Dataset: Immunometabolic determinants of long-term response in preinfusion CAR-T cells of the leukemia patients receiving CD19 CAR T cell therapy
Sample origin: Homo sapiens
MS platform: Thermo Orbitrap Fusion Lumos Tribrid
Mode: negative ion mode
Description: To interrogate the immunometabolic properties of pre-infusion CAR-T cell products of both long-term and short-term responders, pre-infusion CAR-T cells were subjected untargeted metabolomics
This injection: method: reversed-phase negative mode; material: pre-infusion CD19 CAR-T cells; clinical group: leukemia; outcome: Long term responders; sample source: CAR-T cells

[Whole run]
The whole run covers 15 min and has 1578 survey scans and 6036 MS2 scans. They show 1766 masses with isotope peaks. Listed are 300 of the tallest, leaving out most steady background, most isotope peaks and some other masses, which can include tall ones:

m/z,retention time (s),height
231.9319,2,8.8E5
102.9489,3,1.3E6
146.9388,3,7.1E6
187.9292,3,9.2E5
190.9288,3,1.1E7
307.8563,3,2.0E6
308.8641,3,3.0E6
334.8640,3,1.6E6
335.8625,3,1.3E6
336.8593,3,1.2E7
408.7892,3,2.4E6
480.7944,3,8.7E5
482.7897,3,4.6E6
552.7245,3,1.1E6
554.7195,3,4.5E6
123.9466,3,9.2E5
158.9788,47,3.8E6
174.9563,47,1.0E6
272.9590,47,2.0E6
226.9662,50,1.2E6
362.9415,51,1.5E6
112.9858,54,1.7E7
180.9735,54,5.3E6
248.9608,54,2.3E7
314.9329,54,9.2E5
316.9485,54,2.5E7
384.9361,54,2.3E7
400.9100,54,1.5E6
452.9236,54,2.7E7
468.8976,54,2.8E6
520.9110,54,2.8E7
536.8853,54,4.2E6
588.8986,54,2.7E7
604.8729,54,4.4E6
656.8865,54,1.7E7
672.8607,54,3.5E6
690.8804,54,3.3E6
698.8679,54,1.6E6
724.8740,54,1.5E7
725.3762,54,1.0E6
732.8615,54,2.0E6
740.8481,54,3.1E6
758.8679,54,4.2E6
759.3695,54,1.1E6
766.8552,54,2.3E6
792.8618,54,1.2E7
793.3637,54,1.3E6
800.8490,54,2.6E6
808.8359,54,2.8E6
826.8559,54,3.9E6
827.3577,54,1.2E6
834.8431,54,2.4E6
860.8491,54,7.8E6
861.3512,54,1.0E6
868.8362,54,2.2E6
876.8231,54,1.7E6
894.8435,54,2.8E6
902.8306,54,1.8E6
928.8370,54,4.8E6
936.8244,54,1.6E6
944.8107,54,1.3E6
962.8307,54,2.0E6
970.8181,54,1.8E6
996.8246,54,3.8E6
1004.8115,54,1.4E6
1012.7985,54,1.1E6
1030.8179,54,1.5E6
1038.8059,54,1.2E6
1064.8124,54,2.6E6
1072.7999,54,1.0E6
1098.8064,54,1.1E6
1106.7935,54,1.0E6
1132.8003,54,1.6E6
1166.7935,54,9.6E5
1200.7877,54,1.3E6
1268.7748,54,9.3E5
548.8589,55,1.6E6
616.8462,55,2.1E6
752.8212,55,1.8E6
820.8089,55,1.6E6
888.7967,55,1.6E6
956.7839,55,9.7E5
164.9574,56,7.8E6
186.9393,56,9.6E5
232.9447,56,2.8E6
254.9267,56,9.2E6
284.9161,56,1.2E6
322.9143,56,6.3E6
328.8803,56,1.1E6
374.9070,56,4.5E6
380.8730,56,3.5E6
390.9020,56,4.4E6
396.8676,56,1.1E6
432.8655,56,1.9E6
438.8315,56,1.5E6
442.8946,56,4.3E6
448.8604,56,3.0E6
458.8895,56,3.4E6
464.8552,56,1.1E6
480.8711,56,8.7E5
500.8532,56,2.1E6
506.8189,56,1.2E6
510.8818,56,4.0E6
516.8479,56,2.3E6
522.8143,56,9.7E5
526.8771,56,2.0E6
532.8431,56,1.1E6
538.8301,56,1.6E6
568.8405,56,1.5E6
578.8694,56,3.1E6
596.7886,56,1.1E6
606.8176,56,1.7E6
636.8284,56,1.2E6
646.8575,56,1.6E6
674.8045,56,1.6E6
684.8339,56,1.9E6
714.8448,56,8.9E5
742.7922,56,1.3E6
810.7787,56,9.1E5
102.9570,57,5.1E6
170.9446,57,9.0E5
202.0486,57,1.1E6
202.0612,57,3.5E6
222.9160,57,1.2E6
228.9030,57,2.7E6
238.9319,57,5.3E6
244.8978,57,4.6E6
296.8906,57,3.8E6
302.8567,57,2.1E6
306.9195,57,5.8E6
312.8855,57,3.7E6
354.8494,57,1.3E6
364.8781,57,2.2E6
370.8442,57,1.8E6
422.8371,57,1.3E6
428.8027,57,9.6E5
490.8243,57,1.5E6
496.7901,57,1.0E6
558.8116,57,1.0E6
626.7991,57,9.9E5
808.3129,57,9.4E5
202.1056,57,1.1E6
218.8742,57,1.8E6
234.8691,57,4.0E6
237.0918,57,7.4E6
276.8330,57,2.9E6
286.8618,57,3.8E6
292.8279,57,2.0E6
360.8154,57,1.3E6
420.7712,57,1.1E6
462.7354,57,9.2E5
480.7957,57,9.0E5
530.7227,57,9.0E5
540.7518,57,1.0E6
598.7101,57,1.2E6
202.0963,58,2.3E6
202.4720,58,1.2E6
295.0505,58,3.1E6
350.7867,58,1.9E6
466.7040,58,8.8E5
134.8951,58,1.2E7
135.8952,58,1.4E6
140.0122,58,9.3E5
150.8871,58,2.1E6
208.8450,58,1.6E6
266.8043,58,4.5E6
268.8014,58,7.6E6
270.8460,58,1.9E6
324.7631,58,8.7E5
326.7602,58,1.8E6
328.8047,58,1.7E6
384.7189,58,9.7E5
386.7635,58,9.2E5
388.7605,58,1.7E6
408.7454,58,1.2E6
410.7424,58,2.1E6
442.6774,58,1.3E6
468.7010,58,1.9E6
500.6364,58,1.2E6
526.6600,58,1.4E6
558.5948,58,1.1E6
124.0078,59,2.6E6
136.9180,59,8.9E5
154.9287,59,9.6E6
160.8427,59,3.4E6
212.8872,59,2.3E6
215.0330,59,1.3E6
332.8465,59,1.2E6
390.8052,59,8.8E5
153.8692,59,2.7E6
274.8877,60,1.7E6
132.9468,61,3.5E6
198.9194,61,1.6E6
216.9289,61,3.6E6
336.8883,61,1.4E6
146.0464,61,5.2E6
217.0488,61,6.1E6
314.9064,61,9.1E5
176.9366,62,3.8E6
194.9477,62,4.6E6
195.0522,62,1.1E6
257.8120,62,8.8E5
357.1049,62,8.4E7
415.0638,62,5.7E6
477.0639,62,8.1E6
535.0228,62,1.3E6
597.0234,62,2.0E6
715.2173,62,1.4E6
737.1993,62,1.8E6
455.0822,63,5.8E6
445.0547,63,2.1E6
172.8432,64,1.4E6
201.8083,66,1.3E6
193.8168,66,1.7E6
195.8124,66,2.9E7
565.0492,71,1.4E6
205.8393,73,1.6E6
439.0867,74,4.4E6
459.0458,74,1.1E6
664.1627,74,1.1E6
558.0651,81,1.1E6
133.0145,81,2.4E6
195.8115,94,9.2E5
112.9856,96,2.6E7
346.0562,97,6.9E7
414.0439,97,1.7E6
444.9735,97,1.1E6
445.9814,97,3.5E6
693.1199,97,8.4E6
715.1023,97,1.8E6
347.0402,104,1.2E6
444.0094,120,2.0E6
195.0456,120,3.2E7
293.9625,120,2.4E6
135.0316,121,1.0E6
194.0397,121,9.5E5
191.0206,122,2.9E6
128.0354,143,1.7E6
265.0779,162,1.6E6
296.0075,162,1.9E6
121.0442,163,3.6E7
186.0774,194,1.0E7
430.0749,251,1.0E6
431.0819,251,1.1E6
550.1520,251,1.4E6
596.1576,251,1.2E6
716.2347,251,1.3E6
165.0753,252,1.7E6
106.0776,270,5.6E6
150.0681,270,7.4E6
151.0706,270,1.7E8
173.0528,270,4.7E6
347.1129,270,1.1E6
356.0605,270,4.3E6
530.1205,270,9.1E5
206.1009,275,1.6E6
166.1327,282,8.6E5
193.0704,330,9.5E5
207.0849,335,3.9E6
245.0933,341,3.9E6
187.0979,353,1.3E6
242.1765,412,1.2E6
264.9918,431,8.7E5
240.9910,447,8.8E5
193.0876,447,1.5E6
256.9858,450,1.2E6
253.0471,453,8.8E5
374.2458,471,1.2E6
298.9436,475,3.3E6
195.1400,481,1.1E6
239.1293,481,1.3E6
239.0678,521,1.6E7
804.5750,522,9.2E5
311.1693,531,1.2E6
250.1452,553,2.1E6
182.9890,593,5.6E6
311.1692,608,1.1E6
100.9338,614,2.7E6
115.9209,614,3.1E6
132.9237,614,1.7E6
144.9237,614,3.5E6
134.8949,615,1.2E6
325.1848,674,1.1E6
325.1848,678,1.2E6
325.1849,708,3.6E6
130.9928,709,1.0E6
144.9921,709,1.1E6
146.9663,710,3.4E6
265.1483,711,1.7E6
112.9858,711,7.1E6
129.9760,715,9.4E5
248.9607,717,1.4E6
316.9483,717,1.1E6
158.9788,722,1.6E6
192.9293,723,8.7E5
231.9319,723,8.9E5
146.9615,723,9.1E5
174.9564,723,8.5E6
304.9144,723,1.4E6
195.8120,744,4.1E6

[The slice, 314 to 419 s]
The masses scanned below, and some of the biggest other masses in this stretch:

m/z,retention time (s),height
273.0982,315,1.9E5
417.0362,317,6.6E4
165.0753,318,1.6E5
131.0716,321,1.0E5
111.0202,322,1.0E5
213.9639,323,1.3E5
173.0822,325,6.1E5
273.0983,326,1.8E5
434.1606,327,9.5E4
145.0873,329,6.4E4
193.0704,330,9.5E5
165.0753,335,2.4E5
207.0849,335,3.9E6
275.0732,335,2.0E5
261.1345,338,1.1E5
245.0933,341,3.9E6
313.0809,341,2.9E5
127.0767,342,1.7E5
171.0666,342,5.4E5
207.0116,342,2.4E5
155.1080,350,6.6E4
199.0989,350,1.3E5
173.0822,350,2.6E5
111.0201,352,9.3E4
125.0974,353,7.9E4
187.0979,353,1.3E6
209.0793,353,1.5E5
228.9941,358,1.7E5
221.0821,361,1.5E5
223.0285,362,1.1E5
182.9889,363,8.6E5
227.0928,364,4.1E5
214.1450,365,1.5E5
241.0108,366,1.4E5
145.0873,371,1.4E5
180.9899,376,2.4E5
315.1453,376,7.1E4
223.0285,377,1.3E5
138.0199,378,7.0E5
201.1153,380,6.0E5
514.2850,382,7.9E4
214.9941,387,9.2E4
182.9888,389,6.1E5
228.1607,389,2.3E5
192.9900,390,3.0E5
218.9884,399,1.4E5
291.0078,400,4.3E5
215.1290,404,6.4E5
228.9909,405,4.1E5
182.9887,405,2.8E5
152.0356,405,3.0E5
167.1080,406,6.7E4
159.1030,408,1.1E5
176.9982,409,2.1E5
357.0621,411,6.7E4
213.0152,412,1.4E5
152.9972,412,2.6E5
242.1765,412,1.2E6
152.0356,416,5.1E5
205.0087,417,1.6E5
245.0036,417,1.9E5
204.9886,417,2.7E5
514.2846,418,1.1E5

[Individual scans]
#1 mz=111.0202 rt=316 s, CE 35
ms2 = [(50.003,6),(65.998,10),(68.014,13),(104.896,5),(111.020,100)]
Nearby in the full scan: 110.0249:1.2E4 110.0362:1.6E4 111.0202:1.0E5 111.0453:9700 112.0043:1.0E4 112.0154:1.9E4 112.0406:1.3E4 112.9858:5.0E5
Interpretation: Composition C4H3N2O2-; not identified further. Estimated probability 1.00.
Assigned peaks: 50.003 C3N- (CH3NO2 lost); 65.998 C3NO- (CH3NO lost); 68.014 C3H2NO- (HNCO lost); 111.020 C4H3N2O2- precursor

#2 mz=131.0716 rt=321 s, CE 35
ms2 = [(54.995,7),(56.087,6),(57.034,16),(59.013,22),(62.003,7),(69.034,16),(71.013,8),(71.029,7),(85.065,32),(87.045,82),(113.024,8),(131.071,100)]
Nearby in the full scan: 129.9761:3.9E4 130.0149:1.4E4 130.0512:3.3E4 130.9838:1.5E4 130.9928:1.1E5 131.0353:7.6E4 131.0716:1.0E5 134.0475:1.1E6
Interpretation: Composition C6H11O3-; not identified further. Estimated probability 1.00.
Assigned peaks: 57.034 C3H5O- (C3H6O2 lost); 59.013 C2H3O2- (C4H8O lost); 69.034 C4H5O- (C2H6O2 lost); 71.013 C3H3O2- (C3H8O lost); 85.065 C5H9O- (CH2O2 lost); 87.045 C4H7O2- (C2H4O lost); 131.071 C6H11O3- precursor

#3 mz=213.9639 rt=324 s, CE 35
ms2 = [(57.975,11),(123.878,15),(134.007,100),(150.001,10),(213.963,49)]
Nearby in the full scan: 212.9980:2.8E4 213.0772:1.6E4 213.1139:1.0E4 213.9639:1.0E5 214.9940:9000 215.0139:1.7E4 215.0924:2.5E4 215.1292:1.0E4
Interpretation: C7H4NO3S2-; most likely C7H5NO3S2 as [M-H]-. No structure assigned. Estimated probability 0.99.
Assigned peaks: 57.975 CNS- (C6H4O3S lost); 134.007 C7H4NS- (SO3 lost); 150.001 C7H4NOS- (O2S lost); 213.963 C7H4NO3S2- precursor
Chance of each structure for C7H5NO3S2 [M-H]-: 2-Benzothiazolesulfonic acid, O=S(=O)(O)c1nc2ccccc2s1 25%; something else 75%

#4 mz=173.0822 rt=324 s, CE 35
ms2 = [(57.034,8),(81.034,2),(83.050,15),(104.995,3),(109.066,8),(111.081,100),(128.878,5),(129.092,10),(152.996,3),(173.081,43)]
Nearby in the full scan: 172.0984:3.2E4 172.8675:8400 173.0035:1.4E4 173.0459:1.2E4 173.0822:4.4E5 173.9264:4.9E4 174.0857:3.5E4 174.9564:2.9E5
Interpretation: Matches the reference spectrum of Suberic acid. Formula C8H14O4, ion [M-H]-, structure C(CCCC(=O)O)CCC(=O)O. A positional isomer or stereoisomer could give the same spectrum. Compound class: Lipids and lipid-like molecules / Fatty Acyls.
Assigned peaks: 57.034 C3H5O- (C5H8O3 lost); 81.034 C5H5O- (C3H8O3 lost); 83.050 C5H7O- (C3H6O3 lost); 109.066 C7H9O- (CH2O2 + H2O lost); 111.081 C7H11O- (CH2O3 lost); 129.092 C7H13O2- (CO2 lost); 173.081 C8H13O4- precursor

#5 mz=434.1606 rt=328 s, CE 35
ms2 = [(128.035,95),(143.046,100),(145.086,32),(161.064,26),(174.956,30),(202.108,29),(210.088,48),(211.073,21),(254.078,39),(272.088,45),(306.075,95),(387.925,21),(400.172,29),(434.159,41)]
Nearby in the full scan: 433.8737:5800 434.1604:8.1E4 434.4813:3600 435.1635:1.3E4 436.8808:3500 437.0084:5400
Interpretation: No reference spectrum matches. Candidate ion formulas, none certain: C17H28N3O8S- 0.37. Mass differences fit H2S to 400.172.

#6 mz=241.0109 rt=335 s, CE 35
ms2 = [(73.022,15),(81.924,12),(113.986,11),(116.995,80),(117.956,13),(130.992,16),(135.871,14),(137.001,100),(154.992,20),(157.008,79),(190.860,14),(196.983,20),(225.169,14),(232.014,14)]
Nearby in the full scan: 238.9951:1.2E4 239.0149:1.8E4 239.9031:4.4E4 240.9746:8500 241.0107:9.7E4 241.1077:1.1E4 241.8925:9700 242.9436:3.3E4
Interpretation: Composition C6H4F7O2-; not identified further. Estimated probability 1.00.
Assigned peaks: 116.995 C5F3-; 137.001 C5HF4-; 154.992 C5F5-; 157.008 C5H2F5- (CH2F2O2 lost); 196.983 C4F7O- (C2H4O lost)

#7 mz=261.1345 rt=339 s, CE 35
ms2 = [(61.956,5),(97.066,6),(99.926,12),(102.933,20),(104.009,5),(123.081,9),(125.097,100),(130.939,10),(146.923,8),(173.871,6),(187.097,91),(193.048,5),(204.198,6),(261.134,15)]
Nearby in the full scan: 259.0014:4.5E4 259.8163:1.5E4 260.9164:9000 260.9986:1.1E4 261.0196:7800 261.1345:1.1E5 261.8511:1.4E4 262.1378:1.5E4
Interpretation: Composition C12H21O6-; not identified further. Estimated probability 1.00. Likely class: Hydroxy acids and derivatives.
Assigned peaks: 97.066 C6H9O- (C6H12O5 lost); 123.081 C8H11O- (C4H10O5 lost); 125.097 C8H13O- (C4H8O5 lost); 187.097 C9H15O4- (C3H6O2 lost); 261.134 C12H21O6- precursor

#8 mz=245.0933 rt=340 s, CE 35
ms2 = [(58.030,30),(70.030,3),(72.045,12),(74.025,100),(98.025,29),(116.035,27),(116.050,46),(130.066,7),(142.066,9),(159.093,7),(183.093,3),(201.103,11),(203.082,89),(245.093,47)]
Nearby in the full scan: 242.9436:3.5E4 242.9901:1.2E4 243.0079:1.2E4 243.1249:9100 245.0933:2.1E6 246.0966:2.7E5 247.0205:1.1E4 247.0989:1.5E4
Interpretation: Neutral formula C13H14N2O3 ([M-H]-); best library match N-Acetyltryptophan, SMILES c12ccccc1c(CC(N=C(C)O)C(=O)O)c[nH]2. (Carboxylic acids and derivatives).
Assigned peaks: 58.030 C2H4NO- (C11H9NO2 lost); 70.030 C3H4NO- (C10H9NO2 lost); 72.045 C3H6NO- (C10H7NO2 lost); 74.025 C2H4NO2- glycinate; 98.025 C4H4NO2- (C9H9NO lost); 116.035 C4H6NO3- (C9H7N lost); 116.050 C8H6N- (C5H7NO3 lost); 130.066 C9H8N- (C4H5NO3 lost); 142.066 C10H8N- (C3H5NO3 lost); 159.093 C10H11N2- (C3H2O3 lost); 201.103 C12H13N2O- (CO2 lost); 203.082 C11H11N2O2- (C2H2O lost); 245.093 C13H13N2O3- precursor

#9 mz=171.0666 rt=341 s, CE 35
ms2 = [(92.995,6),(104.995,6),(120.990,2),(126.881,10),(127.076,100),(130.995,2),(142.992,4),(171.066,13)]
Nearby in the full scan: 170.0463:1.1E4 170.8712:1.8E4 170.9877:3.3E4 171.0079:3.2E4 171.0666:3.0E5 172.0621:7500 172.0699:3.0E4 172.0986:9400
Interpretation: C8H11O4-; most likely C8H12O4 as [M-H]-. No structure assigned. Estimated probability 0.99.
Assigned peaks: 127.076 C7H11O2- (CO2 lost); 171.066 C8H11O4- precursor
Chance of each structure for C8H12O4 [M-H]-: 1,4-Cyclohexanedicarboxylic acid, O=C(O)C1CCC(C(=O)O)CC1 30%; 1,3-Cyclohexanedicarboxylic acid, O=C(O)C1CCCC(C(=O)O)C1 6%; cyclohexane-1,1-dicarboxylic acid, O=C(O)C1(C(=O)O)CCCCC1 5%; 1,2-Cyclohexanedicarboxylic acid, O=C(O)C1CCCCC1C(=O)O 4%; something else 55%

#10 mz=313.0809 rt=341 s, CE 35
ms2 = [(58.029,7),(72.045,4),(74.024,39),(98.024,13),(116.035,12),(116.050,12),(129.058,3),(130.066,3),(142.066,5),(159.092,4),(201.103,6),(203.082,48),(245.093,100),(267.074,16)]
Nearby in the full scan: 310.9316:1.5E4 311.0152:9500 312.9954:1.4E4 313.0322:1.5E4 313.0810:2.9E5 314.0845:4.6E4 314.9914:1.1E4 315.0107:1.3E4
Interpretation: Elutes with scan 8, and the two masses fit one molecule, C13H14N2O3, as [M-H]- there and [M-H+HCOONa]- here. That would make the ion C14H14N2NaO5-.
Assigned peaks: 58.029 C2H4NO-; 74.024 C2H4NO2-; 98.024 C4H4NO2-; 116.035 C4H6NO3- (C10H8NNaO2 lost); 116.050 C8H6N- (C6H8NNaO5 lost); 142.066 C10H8N- (C4H6NNaO5 lost); 201.103 C12H13N2O- (C2HNaO4 lost); 203.082 C11H11N2O2- (C3H3NaO3 lost); 245.093 C13H13N2O3- (CHNaO2 lost); 267.074 C13H12N2NaO3- (CH2O2 lost)

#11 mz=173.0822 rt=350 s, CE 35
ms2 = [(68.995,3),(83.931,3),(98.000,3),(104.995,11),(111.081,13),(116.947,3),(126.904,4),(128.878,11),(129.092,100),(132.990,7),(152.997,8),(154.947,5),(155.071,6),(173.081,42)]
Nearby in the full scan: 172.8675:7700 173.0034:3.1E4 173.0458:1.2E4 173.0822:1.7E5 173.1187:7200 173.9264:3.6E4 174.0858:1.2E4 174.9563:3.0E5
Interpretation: Composition C8H13O4-; not identified further. Estimated probability 1.00. Likely class: Fatty Acyls.
Assigned peaks: 111.081 C7H11O- (CH2O3 lost); 129.092 C7H13O2- (CO2 lost); 155.071 C8H11O3- (H2O lost); 173.081 C8H13O4- precursor

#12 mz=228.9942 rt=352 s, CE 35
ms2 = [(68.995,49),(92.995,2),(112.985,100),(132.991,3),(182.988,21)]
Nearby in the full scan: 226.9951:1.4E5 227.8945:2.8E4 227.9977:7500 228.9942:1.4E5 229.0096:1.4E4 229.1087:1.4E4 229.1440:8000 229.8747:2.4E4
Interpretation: Composition C4H3F6O4-; not identified further. Estimated probability 0.99. Likely class: Organooxygen compounds.
Assigned peaks: 68.995 CF3- (C3H3F3O4 lost); 112.985 C2F3O2- (C2H3F3O2 lost); 182.988 C3HF6O2- (CH2O2 lost)

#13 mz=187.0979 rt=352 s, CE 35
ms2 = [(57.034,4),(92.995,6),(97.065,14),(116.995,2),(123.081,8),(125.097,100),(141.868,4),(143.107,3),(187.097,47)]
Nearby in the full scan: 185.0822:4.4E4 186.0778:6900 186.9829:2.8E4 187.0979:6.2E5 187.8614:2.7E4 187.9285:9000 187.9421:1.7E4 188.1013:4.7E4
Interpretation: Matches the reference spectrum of Azelaic acid. Formula C9H16O4, ion [M-H]-, structure O=C(O)CCCCCCCC(=O)O. Could also be Aspinonene (CC(O)C=CC(O)(CO)C1OC1C). Class: Lipids and lipid-like molecules > Fatty Acyls.
Assigned peaks: 57.034 C3H5O- (C6H10O3 lost); 97.065 C6H9O- (C3H6O3 lost); 123.081 C8H11O- (CH2O2 + H2O lost); 125.097 C8H13O- (CH2O3 lost); 143.107 C8H15O2- (CO2 lost); 187.097 C9H15O4- precursor

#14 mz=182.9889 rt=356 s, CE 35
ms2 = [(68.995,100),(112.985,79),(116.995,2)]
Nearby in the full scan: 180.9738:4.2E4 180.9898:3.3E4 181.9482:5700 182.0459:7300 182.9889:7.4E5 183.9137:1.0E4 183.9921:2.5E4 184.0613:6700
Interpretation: Composition C3HF6O2-; not identified further. Estimated probability 0.93.
Assigned peaks: 68.995 CF3- (C2HF3O2 lost); 112.985 C2F3O2- (CHF3 lost)

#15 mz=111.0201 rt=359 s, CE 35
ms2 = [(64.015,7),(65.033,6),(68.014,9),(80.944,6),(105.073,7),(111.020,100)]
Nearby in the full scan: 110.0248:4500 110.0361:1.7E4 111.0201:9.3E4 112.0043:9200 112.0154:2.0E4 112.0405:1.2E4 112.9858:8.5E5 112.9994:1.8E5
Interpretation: Composition C4H3N2O2-; not identified further.

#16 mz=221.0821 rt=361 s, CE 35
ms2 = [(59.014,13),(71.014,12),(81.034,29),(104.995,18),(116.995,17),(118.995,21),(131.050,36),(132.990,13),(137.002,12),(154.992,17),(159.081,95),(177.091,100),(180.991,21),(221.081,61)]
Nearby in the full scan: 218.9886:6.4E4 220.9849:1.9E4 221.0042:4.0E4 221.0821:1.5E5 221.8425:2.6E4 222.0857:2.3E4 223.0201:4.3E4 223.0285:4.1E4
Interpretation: C12H13O4-; most likely C12H14O4 as [M-H]-. No structure assigned. Estimated probability 0.98.
Assigned peaks: 59.014 C2H3O2- (C10H10O2 lost); 71.014 C3H3O2- (C9H10O2 lost); 81.034 C5H5O- (C7H8O3 lost); 131.050 C9H7O- (C3H6O3 lost); 159.081 C11H11O- (CH2O3 lost); 177.091 C11H13O2- (CO2 lost); 221.081 C12H13O4- precursor

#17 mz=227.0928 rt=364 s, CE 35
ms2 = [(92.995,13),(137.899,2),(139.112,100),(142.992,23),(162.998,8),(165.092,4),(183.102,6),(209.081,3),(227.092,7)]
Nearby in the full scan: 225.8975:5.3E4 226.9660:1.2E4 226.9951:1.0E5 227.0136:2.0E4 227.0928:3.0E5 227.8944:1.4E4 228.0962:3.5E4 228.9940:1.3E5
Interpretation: C11H15O5-; most likely C11H16O5 as [M-H]-. No structure assigned. Estimated probability 0.99.
Assigned peaks: 139.112 C9H15O- (C2O4 lost); 165.092 C10H13O2- (CH2O3 lost); 183.102 C10H15O3- (CO2 lost); 227.092 C11H15O5- precursor
Chance of each structure for C11H16O5 [M-H]-: CC1=CC(=O)OC1(O)CCC(C)CC(=O)O 7%; something else 93%

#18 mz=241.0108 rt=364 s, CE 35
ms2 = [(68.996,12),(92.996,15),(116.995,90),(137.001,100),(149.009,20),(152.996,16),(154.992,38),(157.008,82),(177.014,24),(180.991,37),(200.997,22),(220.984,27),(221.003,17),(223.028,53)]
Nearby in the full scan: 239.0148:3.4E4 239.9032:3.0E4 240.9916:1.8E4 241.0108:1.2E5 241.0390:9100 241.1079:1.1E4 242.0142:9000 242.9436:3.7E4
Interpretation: Composition C6H4F7O2-; not identified further. Estimated probability 1.00.
Assigned peaks: 68.996 CF3- (C5H4F4O2 lost); 92.996 C3F3- (C3H4F4O2 lost); 116.995 C5F3-; 137.001 C5HF4-; 152.996 C5HF4O-; 157.008 C5H2F5- (CH2F2O2 lost); 177.014 C5H3F6- (CHFO2 lost); 221.003 C6H3F6O2- (HF lost)

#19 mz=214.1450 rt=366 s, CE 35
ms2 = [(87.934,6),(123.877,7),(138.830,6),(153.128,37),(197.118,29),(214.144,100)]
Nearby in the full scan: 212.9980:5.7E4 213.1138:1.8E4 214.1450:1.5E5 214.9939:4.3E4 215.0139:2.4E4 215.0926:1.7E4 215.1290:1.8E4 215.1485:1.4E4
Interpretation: Composition C11H20NO3-; not identified further. Estimated probability 0.98. Likely class: Carboxylic acids and derivatives.
Assigned peaks: 153.128 C10H17O- (CH3NO2 lost); 197.118 C11H17O3- (NH3 lost); 214.144 C11H20NO3- precursor

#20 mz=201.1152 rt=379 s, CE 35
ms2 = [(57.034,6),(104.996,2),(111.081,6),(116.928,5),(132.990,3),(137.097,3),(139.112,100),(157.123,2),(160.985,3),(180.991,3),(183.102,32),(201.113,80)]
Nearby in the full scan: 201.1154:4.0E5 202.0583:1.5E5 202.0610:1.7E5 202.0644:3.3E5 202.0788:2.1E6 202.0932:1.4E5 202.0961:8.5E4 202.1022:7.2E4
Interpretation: C10H17O4-; most likely C10H18O4 as [M-H]-. No structure assigned. Estimated probability 0.90.
Assigned peaks: 57.034 C3H5O- (C7H12O3 lost); 111.081 C7H11O- (C3H6O3 lost); 139.112 C9H15O- (CH2O3 lost); 183.102 C10H15O3- (H2O lost); 201.113 C10H17O4- precursor
Chance of each structure for C10H18O4 [M-H]-: Sebacic acid, O=C(O)CCCCCCCCC(=O)O 16%; something else 84%

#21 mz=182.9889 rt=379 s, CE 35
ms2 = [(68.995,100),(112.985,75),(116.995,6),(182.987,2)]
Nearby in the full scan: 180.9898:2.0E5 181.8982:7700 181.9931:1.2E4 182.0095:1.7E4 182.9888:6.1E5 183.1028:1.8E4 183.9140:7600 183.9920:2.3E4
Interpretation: Composition C3HF6O2-; not identified further. Estimated probability 0.92. Likely class: Organooxygen compounds.
Assigned peaks: 68.995 CF3- (C2HF3O2 lost); 112.985 C2F3O2- (CHF3 lost); 182.987 C3HF6O2- precursor

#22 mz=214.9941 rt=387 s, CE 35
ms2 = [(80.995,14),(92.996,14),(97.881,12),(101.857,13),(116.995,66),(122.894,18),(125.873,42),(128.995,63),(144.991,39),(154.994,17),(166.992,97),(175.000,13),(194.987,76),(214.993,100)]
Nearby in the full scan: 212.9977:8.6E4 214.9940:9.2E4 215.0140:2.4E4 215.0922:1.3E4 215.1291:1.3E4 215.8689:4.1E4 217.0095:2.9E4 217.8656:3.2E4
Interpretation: C7HF6O-; most likely C7H2F6O as [M-H]-. No structure assigned. Estimated probability 0.94. Likely class: Benzene and substituted derivatives.
Assigned peaks: 80.995 C2F3- (C5HF3O lost); 92.996 C3F3- (C4HF3O lost); 116.995 C5F3- (C2HF3O lost); 166.992 C6F5- (CHFO lost); 194.987 C7F5O- (HF lost); 214.993 C7HF6O- precursor
Chance of each structure for C7H2F6O [M-H]-: 4-(difluoromethyl)-2,3,5,6-tetrafluorophenol, Oc1c(F)c(F)c(C(F)F)c(F)c1F 16%; 2,3,6-trifluoro-4-(trifluoromethyl)phenol, Oc1c(F)cc(C(F)(F)F)c(F)c1F 13%; 2-(difluoromethyl)-3,4,5,6-tetrafluorophenol, Oc1c(F)c(F)c(F)c(F)c1C(F)F 4%; 2,3,6-trifluoro-5-(trifluoromethyl)phenol, Oc1c(F)c(F)cc(C(F)(F)F)c1F 4%; 2,3,4-trifluoro-5-(trifluoromethyl)phenol, Oc1cc(C(F)(F)F)c(F)c(F)c1F 4%; something else 59%

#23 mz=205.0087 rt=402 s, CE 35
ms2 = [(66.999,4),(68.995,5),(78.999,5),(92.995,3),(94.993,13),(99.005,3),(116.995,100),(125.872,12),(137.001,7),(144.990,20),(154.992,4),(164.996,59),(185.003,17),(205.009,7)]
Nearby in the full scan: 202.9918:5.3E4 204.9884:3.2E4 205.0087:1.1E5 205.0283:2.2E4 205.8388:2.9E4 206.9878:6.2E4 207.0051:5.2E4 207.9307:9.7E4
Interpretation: Composition C6H3F6O-; not identified further. Estimated probability 0.93.
Assigned peaks: 66.999 C4F-; 68.995 CF3- (C5H3F3O lost); 116.995 C5F3-; 137.001 C5HF4- (CH2F2O lost); 185.003 C6H2F5O- (HF lost); 205.009 C6H3F6O- precursor

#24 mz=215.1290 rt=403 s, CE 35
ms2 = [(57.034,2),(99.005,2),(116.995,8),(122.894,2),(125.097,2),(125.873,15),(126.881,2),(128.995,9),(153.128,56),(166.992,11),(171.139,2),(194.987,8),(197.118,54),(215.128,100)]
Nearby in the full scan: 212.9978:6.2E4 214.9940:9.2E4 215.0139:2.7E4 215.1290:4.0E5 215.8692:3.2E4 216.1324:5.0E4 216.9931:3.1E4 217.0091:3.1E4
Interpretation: C11H19O4-; most likely C11H20O4 as [M-H]-. No structure assigned. Estimated probability 0.99. Likely class: Fatty Acyls.
Assigned peaks: 153.128 C10H17O- (CH2O3 lost); 197.118 C11H17O3- (H2O lost); 215.128 C11H19O4- precursor
Chance of each structure for C11H20O4 [M-H]-: Undecanedioic acid, O=C(O)CCCCCCCCCC(=O)O 29%; something else 71%

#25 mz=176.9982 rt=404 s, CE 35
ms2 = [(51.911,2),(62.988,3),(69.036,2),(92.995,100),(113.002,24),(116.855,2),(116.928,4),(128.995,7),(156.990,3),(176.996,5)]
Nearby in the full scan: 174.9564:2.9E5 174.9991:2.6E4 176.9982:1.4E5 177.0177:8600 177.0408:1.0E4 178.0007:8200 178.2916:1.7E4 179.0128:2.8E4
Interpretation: Composition C4H2F5O2-; not identified further. Estimated probability 0.99.
Assigned peaks: 92.995 C3F3- (CH2F2O2 lost); 113.002 C3HF4- (CHFO2 lost); 176.996 C4H2F5O2- precursor

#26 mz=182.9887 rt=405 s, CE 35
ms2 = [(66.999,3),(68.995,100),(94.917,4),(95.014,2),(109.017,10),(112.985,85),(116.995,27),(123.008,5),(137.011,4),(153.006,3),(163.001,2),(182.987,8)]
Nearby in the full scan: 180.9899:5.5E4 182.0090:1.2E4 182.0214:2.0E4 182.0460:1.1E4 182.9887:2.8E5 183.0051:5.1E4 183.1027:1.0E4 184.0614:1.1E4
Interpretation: Best ion formula, uncertain: C3HF6O2-. The call may need more than this one scan. Estimated probability 0.77.
Assigned peaks: 68.995 CF3- (C2HF3O2 lost); 112.985 C2F3O2- (CHF3 lost); 182.987 C3HF6O2- precursor

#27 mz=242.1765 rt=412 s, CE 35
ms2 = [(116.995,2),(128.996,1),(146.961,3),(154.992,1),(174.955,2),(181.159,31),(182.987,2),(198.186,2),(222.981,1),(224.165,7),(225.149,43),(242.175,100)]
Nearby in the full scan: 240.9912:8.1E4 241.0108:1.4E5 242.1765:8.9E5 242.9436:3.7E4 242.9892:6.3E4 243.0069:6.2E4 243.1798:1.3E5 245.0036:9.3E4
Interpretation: C13H24NO3-; most likely C13H25NO3 as [M-H]-. No structure assigned. Estimated probability 0.98. Likely class: Fatty Acyls.
Assigned peaks: 181.159 C12H21O- (CH3NO2 lost); 198.186 C12H24NO- (CO2 lost); 224.165 C13H22NO2- (H2O lost); 225.149 C13H21O3- (NH3 lost); 242.175 C13H24NO3- precursor
Chance of each structure for C13H25NO3 [M-H]-: 13-amino-13-oxotridecanoic acid, NC(=O)CCCCCCCCCCCC(=O)O (in silico) 17%; something else 83%

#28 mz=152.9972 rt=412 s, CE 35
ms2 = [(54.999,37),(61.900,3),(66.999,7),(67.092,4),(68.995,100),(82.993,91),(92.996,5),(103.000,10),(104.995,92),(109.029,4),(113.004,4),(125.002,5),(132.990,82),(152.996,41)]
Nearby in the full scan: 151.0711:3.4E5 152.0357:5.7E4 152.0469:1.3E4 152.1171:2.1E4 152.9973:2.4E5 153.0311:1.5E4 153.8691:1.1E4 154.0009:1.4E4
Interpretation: Composition C5HF4O-; not identified further. Estimated probability 0.97.
Assigned peaks: 54.999 C3F- (C2HF3O lost); 66.999 C4F- (CHF3O lost); 68.995 CF3- (C4HFO lost); 82.993 C4FO- (CHF3 lost); 92.996 C3F3- (C2HFO lost); 103.000 C4HF2O- (CF2 lost); 104.995 C4F3- (CHFO lost); 125.002 C4HF4- (CO lost); 132.990 C5F3O- (HF lost); 152.996 C5HF4O- precursor

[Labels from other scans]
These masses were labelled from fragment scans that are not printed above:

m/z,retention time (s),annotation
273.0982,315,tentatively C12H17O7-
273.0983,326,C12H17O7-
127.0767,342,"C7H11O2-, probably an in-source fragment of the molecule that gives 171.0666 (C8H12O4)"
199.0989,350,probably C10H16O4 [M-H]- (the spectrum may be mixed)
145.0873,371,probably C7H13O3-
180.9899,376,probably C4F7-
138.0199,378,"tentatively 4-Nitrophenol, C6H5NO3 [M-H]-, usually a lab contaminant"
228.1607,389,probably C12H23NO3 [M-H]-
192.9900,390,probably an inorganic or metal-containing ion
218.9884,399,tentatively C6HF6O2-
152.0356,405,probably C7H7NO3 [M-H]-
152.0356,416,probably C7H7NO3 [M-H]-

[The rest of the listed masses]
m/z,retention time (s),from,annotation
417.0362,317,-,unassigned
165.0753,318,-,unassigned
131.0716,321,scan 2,C6H11O3-
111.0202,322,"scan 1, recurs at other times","C4H3N2O2- (perhaps background, or a peak's tail)"
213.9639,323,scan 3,probably C7H5NO3S2 [M-H]-
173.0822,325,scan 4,"putatively Suberic acid, C8H14O4 [M-H]-"
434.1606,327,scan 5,unassigned
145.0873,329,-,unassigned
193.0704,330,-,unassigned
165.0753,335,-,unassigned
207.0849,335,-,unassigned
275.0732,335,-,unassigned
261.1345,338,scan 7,C12H21O6-
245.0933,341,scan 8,"putatively N-Acetyltryptophan, C13H14N2O3 [M-H]-"
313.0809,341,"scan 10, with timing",probably [M-H+HCOONa]- of the molecule that gives 245.0933 (putatively N-Acetyltryptophan)
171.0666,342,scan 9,probably C8H12O4 [M-H]-
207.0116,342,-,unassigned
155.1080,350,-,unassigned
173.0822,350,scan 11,C8H13O4-
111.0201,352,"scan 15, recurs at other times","probably C4H3N2O2- (perhaps background, or a peak's tail)"
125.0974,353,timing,probably an in-source fragment of the molecule that gives 187.0979 (putatively Azelaic acid or an isomer)
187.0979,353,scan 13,"putatively Azelaic acid or an isomer, C9H16O4 [M-H]-"
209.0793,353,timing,probably [M+Na-2H]- of the molecule that gives 187.0979 (putatively Azelaic acid or an isomer)
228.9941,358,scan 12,C4H3F6O4-
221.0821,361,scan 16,probably C12H14O4 [M-H]-
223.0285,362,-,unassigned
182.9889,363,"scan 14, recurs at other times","C3HF6O2- (perhaps background, or a peak's tail)"
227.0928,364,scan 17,probably C11H16O5 [M-H]-
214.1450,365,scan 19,C11H20NO3-
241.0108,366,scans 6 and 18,C6H4F7O2-
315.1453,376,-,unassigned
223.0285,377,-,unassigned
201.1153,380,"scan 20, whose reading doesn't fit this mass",unassigned
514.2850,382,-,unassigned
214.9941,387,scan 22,probably C7H2F6O [M-H]-
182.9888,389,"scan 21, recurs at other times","C3HF6O2- (perhaps background, or a peak's tail)"
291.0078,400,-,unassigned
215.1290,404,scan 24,probably C11H20O4 [M-H]-
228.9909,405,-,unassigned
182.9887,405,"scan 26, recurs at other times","tentatively C3HF6O2- (perhaps background, or a peak's tail)"
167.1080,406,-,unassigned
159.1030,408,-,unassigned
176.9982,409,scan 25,C4H2F5O2-
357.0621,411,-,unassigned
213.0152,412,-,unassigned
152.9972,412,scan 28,C5HF4O-
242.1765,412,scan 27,probably C13H25NO3 [M-H]-
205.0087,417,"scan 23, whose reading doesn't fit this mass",unassigned
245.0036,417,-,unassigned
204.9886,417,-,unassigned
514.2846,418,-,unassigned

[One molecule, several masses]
- At 341 s, 2 masses probably come from one molecule, putatively N-Acetyltryptophan (C13H14N2O3): 245.0933 [M-H]- and 313.0809 [M-H+HCOONa]-.
- At 342 s, 2 masses probably come from one molecule, C8H12O4: 171.0666 [M-H]- and 127.0767 fragment.
- At 353 s, 3 masses probably come from one molecule, putatively Azelaic acid or an isomer (C9H16O4): 187.0979 [M-H]-, 209.0793 [M+Na-2H]- and 125.0974 fragment.